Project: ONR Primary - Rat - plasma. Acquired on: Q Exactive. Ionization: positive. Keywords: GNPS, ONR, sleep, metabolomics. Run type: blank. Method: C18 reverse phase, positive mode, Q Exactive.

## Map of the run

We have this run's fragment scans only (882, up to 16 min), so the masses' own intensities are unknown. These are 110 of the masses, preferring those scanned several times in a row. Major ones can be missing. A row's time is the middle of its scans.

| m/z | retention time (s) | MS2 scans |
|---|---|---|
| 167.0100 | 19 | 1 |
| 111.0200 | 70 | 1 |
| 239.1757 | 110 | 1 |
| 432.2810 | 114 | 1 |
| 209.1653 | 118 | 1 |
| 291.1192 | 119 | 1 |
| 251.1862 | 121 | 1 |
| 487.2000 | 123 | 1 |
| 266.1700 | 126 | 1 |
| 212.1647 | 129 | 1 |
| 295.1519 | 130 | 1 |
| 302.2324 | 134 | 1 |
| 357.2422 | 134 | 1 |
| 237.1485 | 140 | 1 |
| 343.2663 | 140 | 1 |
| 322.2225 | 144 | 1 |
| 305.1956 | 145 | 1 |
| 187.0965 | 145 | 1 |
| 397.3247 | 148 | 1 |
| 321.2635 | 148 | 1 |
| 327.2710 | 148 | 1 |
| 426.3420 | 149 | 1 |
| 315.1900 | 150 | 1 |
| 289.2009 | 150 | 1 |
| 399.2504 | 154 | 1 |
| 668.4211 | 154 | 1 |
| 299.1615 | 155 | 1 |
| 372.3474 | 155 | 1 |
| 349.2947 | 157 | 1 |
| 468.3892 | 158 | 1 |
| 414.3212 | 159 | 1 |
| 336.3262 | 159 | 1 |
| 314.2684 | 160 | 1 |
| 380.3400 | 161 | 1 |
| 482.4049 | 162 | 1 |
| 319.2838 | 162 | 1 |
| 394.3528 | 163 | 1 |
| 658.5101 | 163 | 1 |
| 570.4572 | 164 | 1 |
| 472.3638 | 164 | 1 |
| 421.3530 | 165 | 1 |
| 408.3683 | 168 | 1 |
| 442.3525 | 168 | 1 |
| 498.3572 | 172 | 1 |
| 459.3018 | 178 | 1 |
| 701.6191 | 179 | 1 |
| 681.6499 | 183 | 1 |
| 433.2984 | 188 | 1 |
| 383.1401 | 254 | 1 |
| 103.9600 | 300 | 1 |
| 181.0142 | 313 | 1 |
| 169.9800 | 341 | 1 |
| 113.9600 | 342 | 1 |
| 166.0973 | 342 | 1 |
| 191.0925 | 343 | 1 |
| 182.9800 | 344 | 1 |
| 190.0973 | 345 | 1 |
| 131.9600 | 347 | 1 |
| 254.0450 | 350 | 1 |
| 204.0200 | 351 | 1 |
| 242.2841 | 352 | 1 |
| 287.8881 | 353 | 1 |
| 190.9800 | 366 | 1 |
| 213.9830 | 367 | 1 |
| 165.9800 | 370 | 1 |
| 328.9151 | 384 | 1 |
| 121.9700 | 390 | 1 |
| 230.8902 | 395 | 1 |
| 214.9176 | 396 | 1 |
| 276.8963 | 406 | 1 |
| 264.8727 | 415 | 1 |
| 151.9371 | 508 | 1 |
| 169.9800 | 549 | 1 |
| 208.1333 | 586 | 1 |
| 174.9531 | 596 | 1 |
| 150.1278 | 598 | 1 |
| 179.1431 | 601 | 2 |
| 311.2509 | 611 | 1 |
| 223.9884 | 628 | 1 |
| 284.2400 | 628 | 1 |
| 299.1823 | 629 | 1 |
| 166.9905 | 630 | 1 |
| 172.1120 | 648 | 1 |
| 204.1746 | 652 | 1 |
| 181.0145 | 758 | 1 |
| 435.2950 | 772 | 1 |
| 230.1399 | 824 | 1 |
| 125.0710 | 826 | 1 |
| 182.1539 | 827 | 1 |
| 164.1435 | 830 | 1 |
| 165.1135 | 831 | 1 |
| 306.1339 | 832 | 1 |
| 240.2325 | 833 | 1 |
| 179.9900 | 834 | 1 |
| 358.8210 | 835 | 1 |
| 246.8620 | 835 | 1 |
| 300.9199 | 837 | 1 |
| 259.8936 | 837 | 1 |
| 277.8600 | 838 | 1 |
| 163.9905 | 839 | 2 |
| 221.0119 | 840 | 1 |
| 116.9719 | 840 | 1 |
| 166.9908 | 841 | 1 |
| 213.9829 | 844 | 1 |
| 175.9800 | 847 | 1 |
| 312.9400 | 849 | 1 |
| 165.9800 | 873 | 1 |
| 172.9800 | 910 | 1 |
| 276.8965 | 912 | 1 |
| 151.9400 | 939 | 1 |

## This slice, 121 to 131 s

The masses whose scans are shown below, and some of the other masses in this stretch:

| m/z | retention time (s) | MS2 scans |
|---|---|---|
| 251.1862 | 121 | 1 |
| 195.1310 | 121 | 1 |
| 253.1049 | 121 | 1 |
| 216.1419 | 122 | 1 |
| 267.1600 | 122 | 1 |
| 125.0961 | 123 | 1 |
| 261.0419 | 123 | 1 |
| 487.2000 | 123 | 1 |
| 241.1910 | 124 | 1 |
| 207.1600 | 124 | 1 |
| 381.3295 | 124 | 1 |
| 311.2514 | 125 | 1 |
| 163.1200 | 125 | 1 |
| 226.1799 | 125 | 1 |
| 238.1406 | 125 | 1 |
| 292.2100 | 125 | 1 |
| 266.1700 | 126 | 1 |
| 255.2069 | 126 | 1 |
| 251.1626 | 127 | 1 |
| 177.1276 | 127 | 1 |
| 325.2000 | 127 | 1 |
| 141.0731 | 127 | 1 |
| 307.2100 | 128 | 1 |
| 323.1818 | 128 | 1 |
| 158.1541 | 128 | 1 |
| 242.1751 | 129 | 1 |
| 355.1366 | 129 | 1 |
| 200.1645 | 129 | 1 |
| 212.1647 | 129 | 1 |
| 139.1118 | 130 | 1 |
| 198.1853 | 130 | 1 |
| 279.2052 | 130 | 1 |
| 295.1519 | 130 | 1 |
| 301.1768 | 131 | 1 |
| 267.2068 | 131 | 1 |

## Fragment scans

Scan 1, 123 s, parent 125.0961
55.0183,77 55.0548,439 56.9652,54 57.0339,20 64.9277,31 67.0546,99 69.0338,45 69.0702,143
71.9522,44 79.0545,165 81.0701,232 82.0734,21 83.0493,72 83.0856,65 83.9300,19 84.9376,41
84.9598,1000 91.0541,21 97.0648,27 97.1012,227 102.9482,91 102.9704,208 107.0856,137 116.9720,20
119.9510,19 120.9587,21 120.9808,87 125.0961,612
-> Ion C8H13O+, likely [M+H]+ of C8H12O; structure open. Confidence 0.74.
Structure candidates for C8H12O [M+H]+, most likely first: 3,5-Dimethyl-2-cyclohexen-1-one, CC1=CC(=O)CC(C)C1: 0.07; 3,4-dimethylcyclohex-2-en-1-one, CC1=CC(=O)CCC1C: 0.06; 2,5-dimethylcyclohex-2-en-1-one, CC1=CCC(C)CC1=O: 0.05; other: 0.82
Peak assignments: 55.0183: C3H3O+ loss of C5H10; 55.0548: C4H7+ loss of C4H6O; 67.0546: C5H7+ loss of C3H6O; 69.0338: C4H5O+ loss of C4H8; 69.0702: C5H9+ loss of C3H4O; 79.0545: C6H7+ loss of C2H6O; 81.0701: C6H9+ loss of C2H4O; 83.0493: C5H7O+ loss of C3H6; 83.0856: C6H11+ loss of C2H2O; 97.1012: C7H13+ loss of CO; 107.0856: C8H11+ loss of H2O; 125.0961: C8H13O+ (precursor)

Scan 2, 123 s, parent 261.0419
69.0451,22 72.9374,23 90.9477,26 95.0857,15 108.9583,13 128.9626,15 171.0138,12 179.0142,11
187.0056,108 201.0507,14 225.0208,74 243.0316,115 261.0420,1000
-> Reads as iron adduct ion (FeC9H17O5+). Confidence 0.53.

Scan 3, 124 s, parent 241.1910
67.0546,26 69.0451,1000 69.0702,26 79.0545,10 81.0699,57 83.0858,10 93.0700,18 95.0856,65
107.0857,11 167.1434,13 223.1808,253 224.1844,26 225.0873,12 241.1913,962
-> The ion is C13H25N2O2+. Confidence 0.98.
Peak assignments: 69.0451: C3H5N2+ loss of C10H20O2; 81.0699: C6H9+ loss of C7H16N2O2; 95.0856: C7H11+ loss of C6H14N2O2; 223.1808: C13H23N2O+ loss of H2O; 241.1913: C13H25N2O2+ (precursor)

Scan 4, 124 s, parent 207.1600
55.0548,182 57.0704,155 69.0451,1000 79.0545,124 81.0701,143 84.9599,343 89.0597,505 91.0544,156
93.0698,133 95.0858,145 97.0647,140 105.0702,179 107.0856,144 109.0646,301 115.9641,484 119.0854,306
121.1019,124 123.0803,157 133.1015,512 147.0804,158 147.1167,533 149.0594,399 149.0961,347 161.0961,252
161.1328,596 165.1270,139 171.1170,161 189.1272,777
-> Best ion formula, uncertain: C10H23O4+. This spectrum alone may not be enough to confirm it.

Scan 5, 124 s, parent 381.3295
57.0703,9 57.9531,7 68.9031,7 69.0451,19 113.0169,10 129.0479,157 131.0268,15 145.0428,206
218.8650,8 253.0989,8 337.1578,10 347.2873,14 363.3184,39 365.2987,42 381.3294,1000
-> Losses from the precursor: H2O to 363.3184. Small ions: 69.0451 C3H5N2+. No formula scored well. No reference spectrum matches.

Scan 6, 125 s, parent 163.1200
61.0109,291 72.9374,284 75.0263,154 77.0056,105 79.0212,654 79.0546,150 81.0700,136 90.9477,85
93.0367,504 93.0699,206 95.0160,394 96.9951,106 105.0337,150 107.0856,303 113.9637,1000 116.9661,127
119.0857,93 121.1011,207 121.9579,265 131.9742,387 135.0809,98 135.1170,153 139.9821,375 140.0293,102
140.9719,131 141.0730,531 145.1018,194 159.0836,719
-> Small ions: 81.0700 C6H9+. No formula scored well. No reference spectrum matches.

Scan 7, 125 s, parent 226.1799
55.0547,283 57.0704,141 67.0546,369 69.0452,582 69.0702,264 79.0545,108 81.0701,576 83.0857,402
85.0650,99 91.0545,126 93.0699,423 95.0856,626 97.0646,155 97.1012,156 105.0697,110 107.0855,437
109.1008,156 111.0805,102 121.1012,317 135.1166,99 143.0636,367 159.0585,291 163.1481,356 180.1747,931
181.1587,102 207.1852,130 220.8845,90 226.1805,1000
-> The ion is C13H24NO2+. Confidence 1.00.
Peak assignments: 55.0547: C4H7+ loss of C9H17NO2; 57.0704: C4H9+ loss of C9H15NO2; 67.0546: C5H7+ loss of C8H17NO2; 69.0702: C5H9+ loss of C8H15NO2; 79.0545: C6H7+ loss of C7H17NO2; 81.0701: C6H9+ loss of C7H15NO2; 83.0857: C6H11+ loss of C7H13NO2; 85.0650: C5H9O+ loss of C8H15NO; 91.0545: C7H7+; 93.0699: C7H9+ loss of C6H15NO2; 95.0856: C7H11+ loss of C6H13NO2; 97.0646: C6H9O+ loss of C7H15NO; 97.1012: C7H13+ loss of C6H11NO2; 105.0697: C8H9+; 107.0855: C8H11+ loss of C5H13NO2; 109.1008: C8H13+ loss of C5H11NO2; 111.0805: C7H11O+ loss of C6H13NO; 121.1012: C9H13+ loss of C4H11NO2; 135.1166: C10H15+ loss of C3H9NO2; 163.1481: C12H19+ loss of CH5NO2; 180.1747: C12H22N+ loss of CH2O2; 181.1587: C12H21O+ loss of CH3NO; 226.1805: C13H24NO2+ (precursor)

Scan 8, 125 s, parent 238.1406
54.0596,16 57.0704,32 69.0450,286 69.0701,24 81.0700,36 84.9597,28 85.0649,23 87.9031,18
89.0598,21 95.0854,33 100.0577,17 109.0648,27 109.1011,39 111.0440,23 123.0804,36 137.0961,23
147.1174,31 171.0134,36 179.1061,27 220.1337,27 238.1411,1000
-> Small ions: 109.1011 C8H13+, 95.0854 C7H11+, 89.0598 C4H9O2+, 81.0700 C6H9+, 69.0701 C5H9+, 57.0704 C4H9+. Candidate ion formulas, none certain: C8H20N3O5+ 0.26. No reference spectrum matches.

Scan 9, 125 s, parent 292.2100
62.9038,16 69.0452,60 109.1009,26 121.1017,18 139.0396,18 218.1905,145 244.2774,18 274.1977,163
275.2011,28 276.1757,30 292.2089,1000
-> Small ions: 121.1017 C9H13+, 109.1009 C8H13+, 69.0452 C3H5N2+. No formula scored well. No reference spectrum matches.

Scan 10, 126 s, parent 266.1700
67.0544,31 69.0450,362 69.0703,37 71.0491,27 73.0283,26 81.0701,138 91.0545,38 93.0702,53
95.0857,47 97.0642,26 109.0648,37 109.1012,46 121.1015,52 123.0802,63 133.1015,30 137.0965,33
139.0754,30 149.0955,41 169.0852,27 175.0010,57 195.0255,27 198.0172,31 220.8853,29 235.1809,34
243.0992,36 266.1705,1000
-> Small ions: 133.1015 C10H13+, 121.1015 C9H13+, 109.1012 C8H13+, 95.0857 C7H11+, 93.0702 C7H9+, 91.0545 C7H7+, 81.0701 C6H9+, 73.0283 C3H5O2+, 69.0703 C5H9+, 69.0450 C3H5N2+, 67.0544 C5H7+. No formula scored well. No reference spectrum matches.

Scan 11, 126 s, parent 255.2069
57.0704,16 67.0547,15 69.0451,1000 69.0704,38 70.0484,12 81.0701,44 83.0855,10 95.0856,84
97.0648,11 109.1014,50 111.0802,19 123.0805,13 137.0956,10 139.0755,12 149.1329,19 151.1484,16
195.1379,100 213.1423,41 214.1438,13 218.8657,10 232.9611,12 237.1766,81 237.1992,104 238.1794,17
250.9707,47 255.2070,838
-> The ion is C14H27N2O2+. Confidence 0.98.
Peak assignments: 69.0451: C3H5N2+ loss of C11H22O2; 81.0701: C6H9+ loss of C8H18N2O2; 95.0856: C7H11+ loss of C7H16N2O2; 109.1014: C8H13+ loss of C6H14N2O2; 195.1379: C12H19O2+ loss of C2H8N2; 255.2070: C14H27N2O2+ (precursor)

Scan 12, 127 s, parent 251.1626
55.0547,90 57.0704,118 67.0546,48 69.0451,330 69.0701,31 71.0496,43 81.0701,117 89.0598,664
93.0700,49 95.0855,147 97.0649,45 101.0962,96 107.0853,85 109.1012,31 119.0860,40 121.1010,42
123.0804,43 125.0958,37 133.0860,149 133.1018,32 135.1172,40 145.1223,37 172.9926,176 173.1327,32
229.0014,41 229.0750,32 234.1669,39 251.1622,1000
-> Small ions: 135.1172 C10H15+, 121.1010 C9H13+, 107.0853 C8H11+, 95.0855 C7H11+, 93.0700 C7H9+, 89.0598 C4H9O2+, 81.0701 C6H9+, 71.0496 C4H7O+, 67.0546 C5H7+, 57.0704 C4H9+, 55.0547 C4H7+. No formula scored well. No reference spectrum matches.

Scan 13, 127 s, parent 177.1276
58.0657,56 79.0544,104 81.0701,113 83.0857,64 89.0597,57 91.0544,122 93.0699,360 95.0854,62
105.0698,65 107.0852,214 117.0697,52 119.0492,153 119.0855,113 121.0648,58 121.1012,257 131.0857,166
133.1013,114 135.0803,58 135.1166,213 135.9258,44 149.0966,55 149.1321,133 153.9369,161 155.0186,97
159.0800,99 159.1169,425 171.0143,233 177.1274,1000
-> The ion is C12H17O+. Confidence 1.00.
Peak assignments: 79.0544: C6H7+ loss of C6H10O; 81.0701: C6H9+ loss of C6H8O; 83.0857: C6H11+ loss of C6H6O; 91.0544: C7H7+ loss of C5H10O; 93.0699: C7H9+ loss of C5H8O; 95.0854: C7H11+ loss of C5H6O; 105.0698: C8H9+ loss of C4H8O; 107.0852: C8H11+ loss of C4H6O; 117.0697: C9H9+ loss of C3H8O; 119.0492: C8H7O+ loss of C4H10; 119.0855: C9H11+ loss of C3H6O; 121.0648: C8H9O+ loss of C4H8; 121.1012: C9H13+ loss of C3H4O; 131.0857: C10H11+ loss of C2H6O; 133.1013: C10H13+ loss of C2H4O; 135.0803: C9H11O+ loss of C3H6; 135.1166: C10H15+ loss of C2H2O; 149.0966: C10H13O+ loss of C2H4; 149.1321: C11H17+ loss of CO; 159.1169: C12H15+ loss of H2O; 177.1274: C12H17O+ (precursor)

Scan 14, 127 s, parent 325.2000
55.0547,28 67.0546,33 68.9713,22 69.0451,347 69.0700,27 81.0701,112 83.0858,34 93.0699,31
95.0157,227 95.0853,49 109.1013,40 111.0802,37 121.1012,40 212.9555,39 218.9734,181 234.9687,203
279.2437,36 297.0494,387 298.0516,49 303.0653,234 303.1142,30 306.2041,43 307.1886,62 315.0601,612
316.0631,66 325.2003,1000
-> Best ion formula, uncertain: C18H29O5+. This spectrum alone may not be enough to confirm it. Much of the strong signal is not assigned to this ion.

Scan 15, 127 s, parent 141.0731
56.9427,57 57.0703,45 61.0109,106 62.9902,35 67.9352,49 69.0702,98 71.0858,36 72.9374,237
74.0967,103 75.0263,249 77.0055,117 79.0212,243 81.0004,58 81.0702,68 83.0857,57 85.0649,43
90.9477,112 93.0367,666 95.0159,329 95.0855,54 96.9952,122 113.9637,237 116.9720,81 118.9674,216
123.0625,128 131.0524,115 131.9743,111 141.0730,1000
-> Losses from the precursor: H2O to 123.0625. Small ions: 95.0855 C7H11+, 83.0857 C6H11+, 81.0702 C6H9+, 69.0702 C5H9+, 57.0703 C4H9+. No formula scored well. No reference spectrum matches.

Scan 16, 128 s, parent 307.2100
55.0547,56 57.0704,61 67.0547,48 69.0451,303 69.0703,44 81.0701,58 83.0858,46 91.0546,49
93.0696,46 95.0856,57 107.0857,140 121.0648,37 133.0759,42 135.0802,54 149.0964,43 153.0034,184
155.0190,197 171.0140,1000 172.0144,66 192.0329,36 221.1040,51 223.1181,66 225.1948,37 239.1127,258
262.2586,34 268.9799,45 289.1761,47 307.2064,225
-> Small ions: 107.0857 C8H11+, 95.0856 C7H11+, 81.0701 C6H9+, 69.0451 C3H5N2+, 57.0704 C4H9+, 55.0547 C4H7+. No formula scored well. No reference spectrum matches.

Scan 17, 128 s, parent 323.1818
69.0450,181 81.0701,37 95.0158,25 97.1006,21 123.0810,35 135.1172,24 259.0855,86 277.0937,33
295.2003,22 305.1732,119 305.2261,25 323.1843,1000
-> Small ions: 135.1172 C10H15+, 123.0810 C8H11O+, 97.1006 C7H13+, 81.0701 C6H9+, 69.0450 C3H5N2+. No formula scored well. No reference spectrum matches.

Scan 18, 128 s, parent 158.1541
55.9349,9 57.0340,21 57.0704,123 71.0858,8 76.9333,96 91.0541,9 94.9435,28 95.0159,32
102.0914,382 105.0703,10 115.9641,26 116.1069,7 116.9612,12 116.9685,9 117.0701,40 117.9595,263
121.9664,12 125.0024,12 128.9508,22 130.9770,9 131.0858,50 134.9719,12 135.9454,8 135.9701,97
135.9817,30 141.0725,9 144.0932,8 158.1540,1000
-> Ion C9H20NO+, likely [M+H]+ of C9H19NO; structure open.

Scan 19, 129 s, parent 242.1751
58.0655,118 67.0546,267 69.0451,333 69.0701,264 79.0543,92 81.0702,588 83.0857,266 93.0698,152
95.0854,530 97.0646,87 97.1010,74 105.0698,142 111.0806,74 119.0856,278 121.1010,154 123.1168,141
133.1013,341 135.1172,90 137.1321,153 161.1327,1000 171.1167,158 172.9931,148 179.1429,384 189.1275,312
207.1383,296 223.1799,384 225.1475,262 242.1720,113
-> The ion is C13H24NO3+. Confidence 1.00.
Peak assignments: 67.0546: C5H7+ loss of C8H17NO3; 69.0701: C5H9+ loss of C8H15NO3; 79.0543: C6H7+ loss of C7H17NO3; 81.0702: C6H9+ loss of C7H15NO3; 83.0857: C6H11+ loss of C7H13NO3; 93.0698: C7H9+ loss of C6H15NO3; 95.0854: C7H11+ loss of C6H13NO3; 97.0646: C6H9O+ loss of C7H15NO2; 97.1010: C7H13+ loss of C6H11NO3; 105.0698: C8H9+; 111.0806: C7H11O+ loss of C6H13NO2; 119.0856: C9H11+; 121.1010: C9H13+ loss of C4H11NO3; 123.1168: C9H15+ loss of C4H9NO3; 133.1013: C10H13+; 135.1172: C10H15+ loss of C3H9NO3; 137.1321: C10H17+ loss of C3H7NO3; 161.1327: C12H17+; 171.1167: C13H15+; 179.1429: C12H19O+ loss of CH5NO2; 189.1275: C13H17O+ loss of 2 H2O + NH3; 207.1383: C13H19O2+ loss of H2O + NH3; 225.1475: C13H21O3+ loss of NH3

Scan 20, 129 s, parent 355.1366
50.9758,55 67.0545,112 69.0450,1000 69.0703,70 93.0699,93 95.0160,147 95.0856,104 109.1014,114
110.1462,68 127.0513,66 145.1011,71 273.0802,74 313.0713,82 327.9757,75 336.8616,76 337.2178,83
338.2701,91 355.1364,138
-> Small ions: 145.1011 C11H13+, 109.1014 C8H13+, 95.0856 C7H11+, 93.0699 C7H9+, 69.0703 C5H9+, 69.0450 C3H5N2+, 67.0545 C5H7+. No formula scored well. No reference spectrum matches.

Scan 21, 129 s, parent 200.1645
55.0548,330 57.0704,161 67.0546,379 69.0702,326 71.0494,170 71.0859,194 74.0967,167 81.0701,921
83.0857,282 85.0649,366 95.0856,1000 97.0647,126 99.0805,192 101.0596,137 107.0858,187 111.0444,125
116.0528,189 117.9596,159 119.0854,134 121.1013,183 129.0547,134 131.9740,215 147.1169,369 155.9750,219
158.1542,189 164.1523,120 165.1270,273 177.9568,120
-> The ion is C11H22NO2+. Confidence 0.98.
Peak assignments: 55.0548: C4H7+ loss of C7H15NO2; 57.0704: C4H9+ loss of C7H13NO2; 67.0546: C5H7+ loss of C6H15NO2; 69.0702: C5H9+ loss of C6H13NO2; 71.0494: C4H7O+ loss of C7H15NO; 71.0859: C5H11+ loss of C6H11NO2; 74.0967: C4H12N+ loss of C7H10O2; 81.0701: C6H9+ loss of C5H13NO2; 83.0857: C6H11+ loss of C5H11NO2; 85.0649: C5H9O+ loss of C6H13NO; 95.0856: C7H11+ loss of C4H11NO2; 97.0647: C6H9O+ loss of C5H13NO; 99.0805: C6H11O+ loss of C5H11NO; 101.0596: C5H9O2+ loss of C6H13N; 107.0858: C8H11+; 119.0854: C9H11+; 121.1013: C9H13+; 147.1169: C11H15+ loss of 2 H2O + NH3; 158.1542: C9H20NO+ loss of C2H2O; 165.1270: C11H17O+ loss of H2O + NH3

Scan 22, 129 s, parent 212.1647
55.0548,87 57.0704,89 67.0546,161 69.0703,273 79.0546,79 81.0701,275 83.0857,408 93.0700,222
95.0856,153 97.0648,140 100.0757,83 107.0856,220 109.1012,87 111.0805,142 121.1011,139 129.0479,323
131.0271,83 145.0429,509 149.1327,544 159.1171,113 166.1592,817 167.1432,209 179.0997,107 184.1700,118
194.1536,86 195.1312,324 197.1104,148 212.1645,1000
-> The ion is C12H22NO2+. Confidence 1.00.
Structure candidates, most likely first: azacyclotridecane-2,13-dione, O=C1CCCCCCCCCCC(=O)N1 as [M+H]+: 0.16; 12-amino-12-oxododecanoic acid, NC(=O)CCCCCCCCCCC(=O)O as [M+H-H2O]+ (in silico): 0.09; other: 0.75
Peak assignments: 55.0548: C4H7+ loss of C8H15NO2; 57.0704: C4H9+ loss of C8H13NO2; 67.0546: C5H7+ loss of C7H15NO2; 69.0703: C5H9+ loss of C7H13NO2; 79.0546: C6H7+ loss of C6H15NO2; 81.0701: C6H9+ loss of C6H13NO2; 83.0857: C6H11+ loss of C6H11NO2; 93.0700: C7H9+ loss of C5H13NO2; 95.0856: C7H11+ loss of C5H11NO2; 97.0648: C6H9O+ loss of C6H13NO; 100.0757: C5H10NO+ loss of C7H12O; 107.0856: C8H11+ loss of C4H11NO2; 109.1012: C8H13+ loss of C4H9NO2; 111.0805: C7H11O+ loss of C5H11NO; 121.1011: C9H13+ loss of C3H9NO2; 149.1327: C11H17+ loss of CH5NO2; 159.1171: C12H15+ loss of 2 H2O + NH3; 166.1592: C11H20N+ loss of CH2O2; 167.1432: C11H19O+ loss of CH3NO; 184.1700: C11H22NO+ loss of CO; 194.1536: C12H20NO+ loss of H2O; 212.1645: C12H22NO2+ (precursor)

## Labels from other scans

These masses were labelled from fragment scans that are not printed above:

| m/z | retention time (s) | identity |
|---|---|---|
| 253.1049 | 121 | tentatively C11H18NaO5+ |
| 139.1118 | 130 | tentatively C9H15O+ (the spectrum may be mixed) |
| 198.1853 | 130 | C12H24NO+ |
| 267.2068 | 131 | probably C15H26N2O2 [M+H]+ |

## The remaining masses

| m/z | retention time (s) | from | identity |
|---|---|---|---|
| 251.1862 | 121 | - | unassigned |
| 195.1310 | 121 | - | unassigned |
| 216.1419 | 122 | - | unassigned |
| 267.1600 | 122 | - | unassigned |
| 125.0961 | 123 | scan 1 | probably C8H12O [M+H]+ |
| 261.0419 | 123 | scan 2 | probably an iron adduct ion |
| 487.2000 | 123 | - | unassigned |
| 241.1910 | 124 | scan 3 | C13H25N2O2+ |
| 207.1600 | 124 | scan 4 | tentatively C10H23O4+ |
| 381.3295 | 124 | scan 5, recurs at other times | unassigned (perhaps background, or a peak's tail) |
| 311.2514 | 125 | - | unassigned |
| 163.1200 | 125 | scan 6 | unassigned |
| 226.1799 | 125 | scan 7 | C13H24NO2+ |
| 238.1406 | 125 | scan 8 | unassigned |
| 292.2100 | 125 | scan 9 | unassigned |
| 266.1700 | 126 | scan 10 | unassigned |
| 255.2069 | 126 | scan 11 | C14H27N2O2+ |
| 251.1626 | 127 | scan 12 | unassigned |
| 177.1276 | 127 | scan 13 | C12H17O+ |
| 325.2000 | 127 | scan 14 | tentatively C18H29O5+ (the spectrum may be mixed) |
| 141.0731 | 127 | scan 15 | unassigned |
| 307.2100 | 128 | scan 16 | unassigned |
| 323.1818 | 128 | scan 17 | unassigned |
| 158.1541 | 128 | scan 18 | probably C9H19NO [M+H]+ |
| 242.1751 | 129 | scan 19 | C13H24NO3+ |
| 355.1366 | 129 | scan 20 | unassigned |
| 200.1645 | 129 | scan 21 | C11H22NO2+ |
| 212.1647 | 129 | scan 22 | C12H22NO2+ |
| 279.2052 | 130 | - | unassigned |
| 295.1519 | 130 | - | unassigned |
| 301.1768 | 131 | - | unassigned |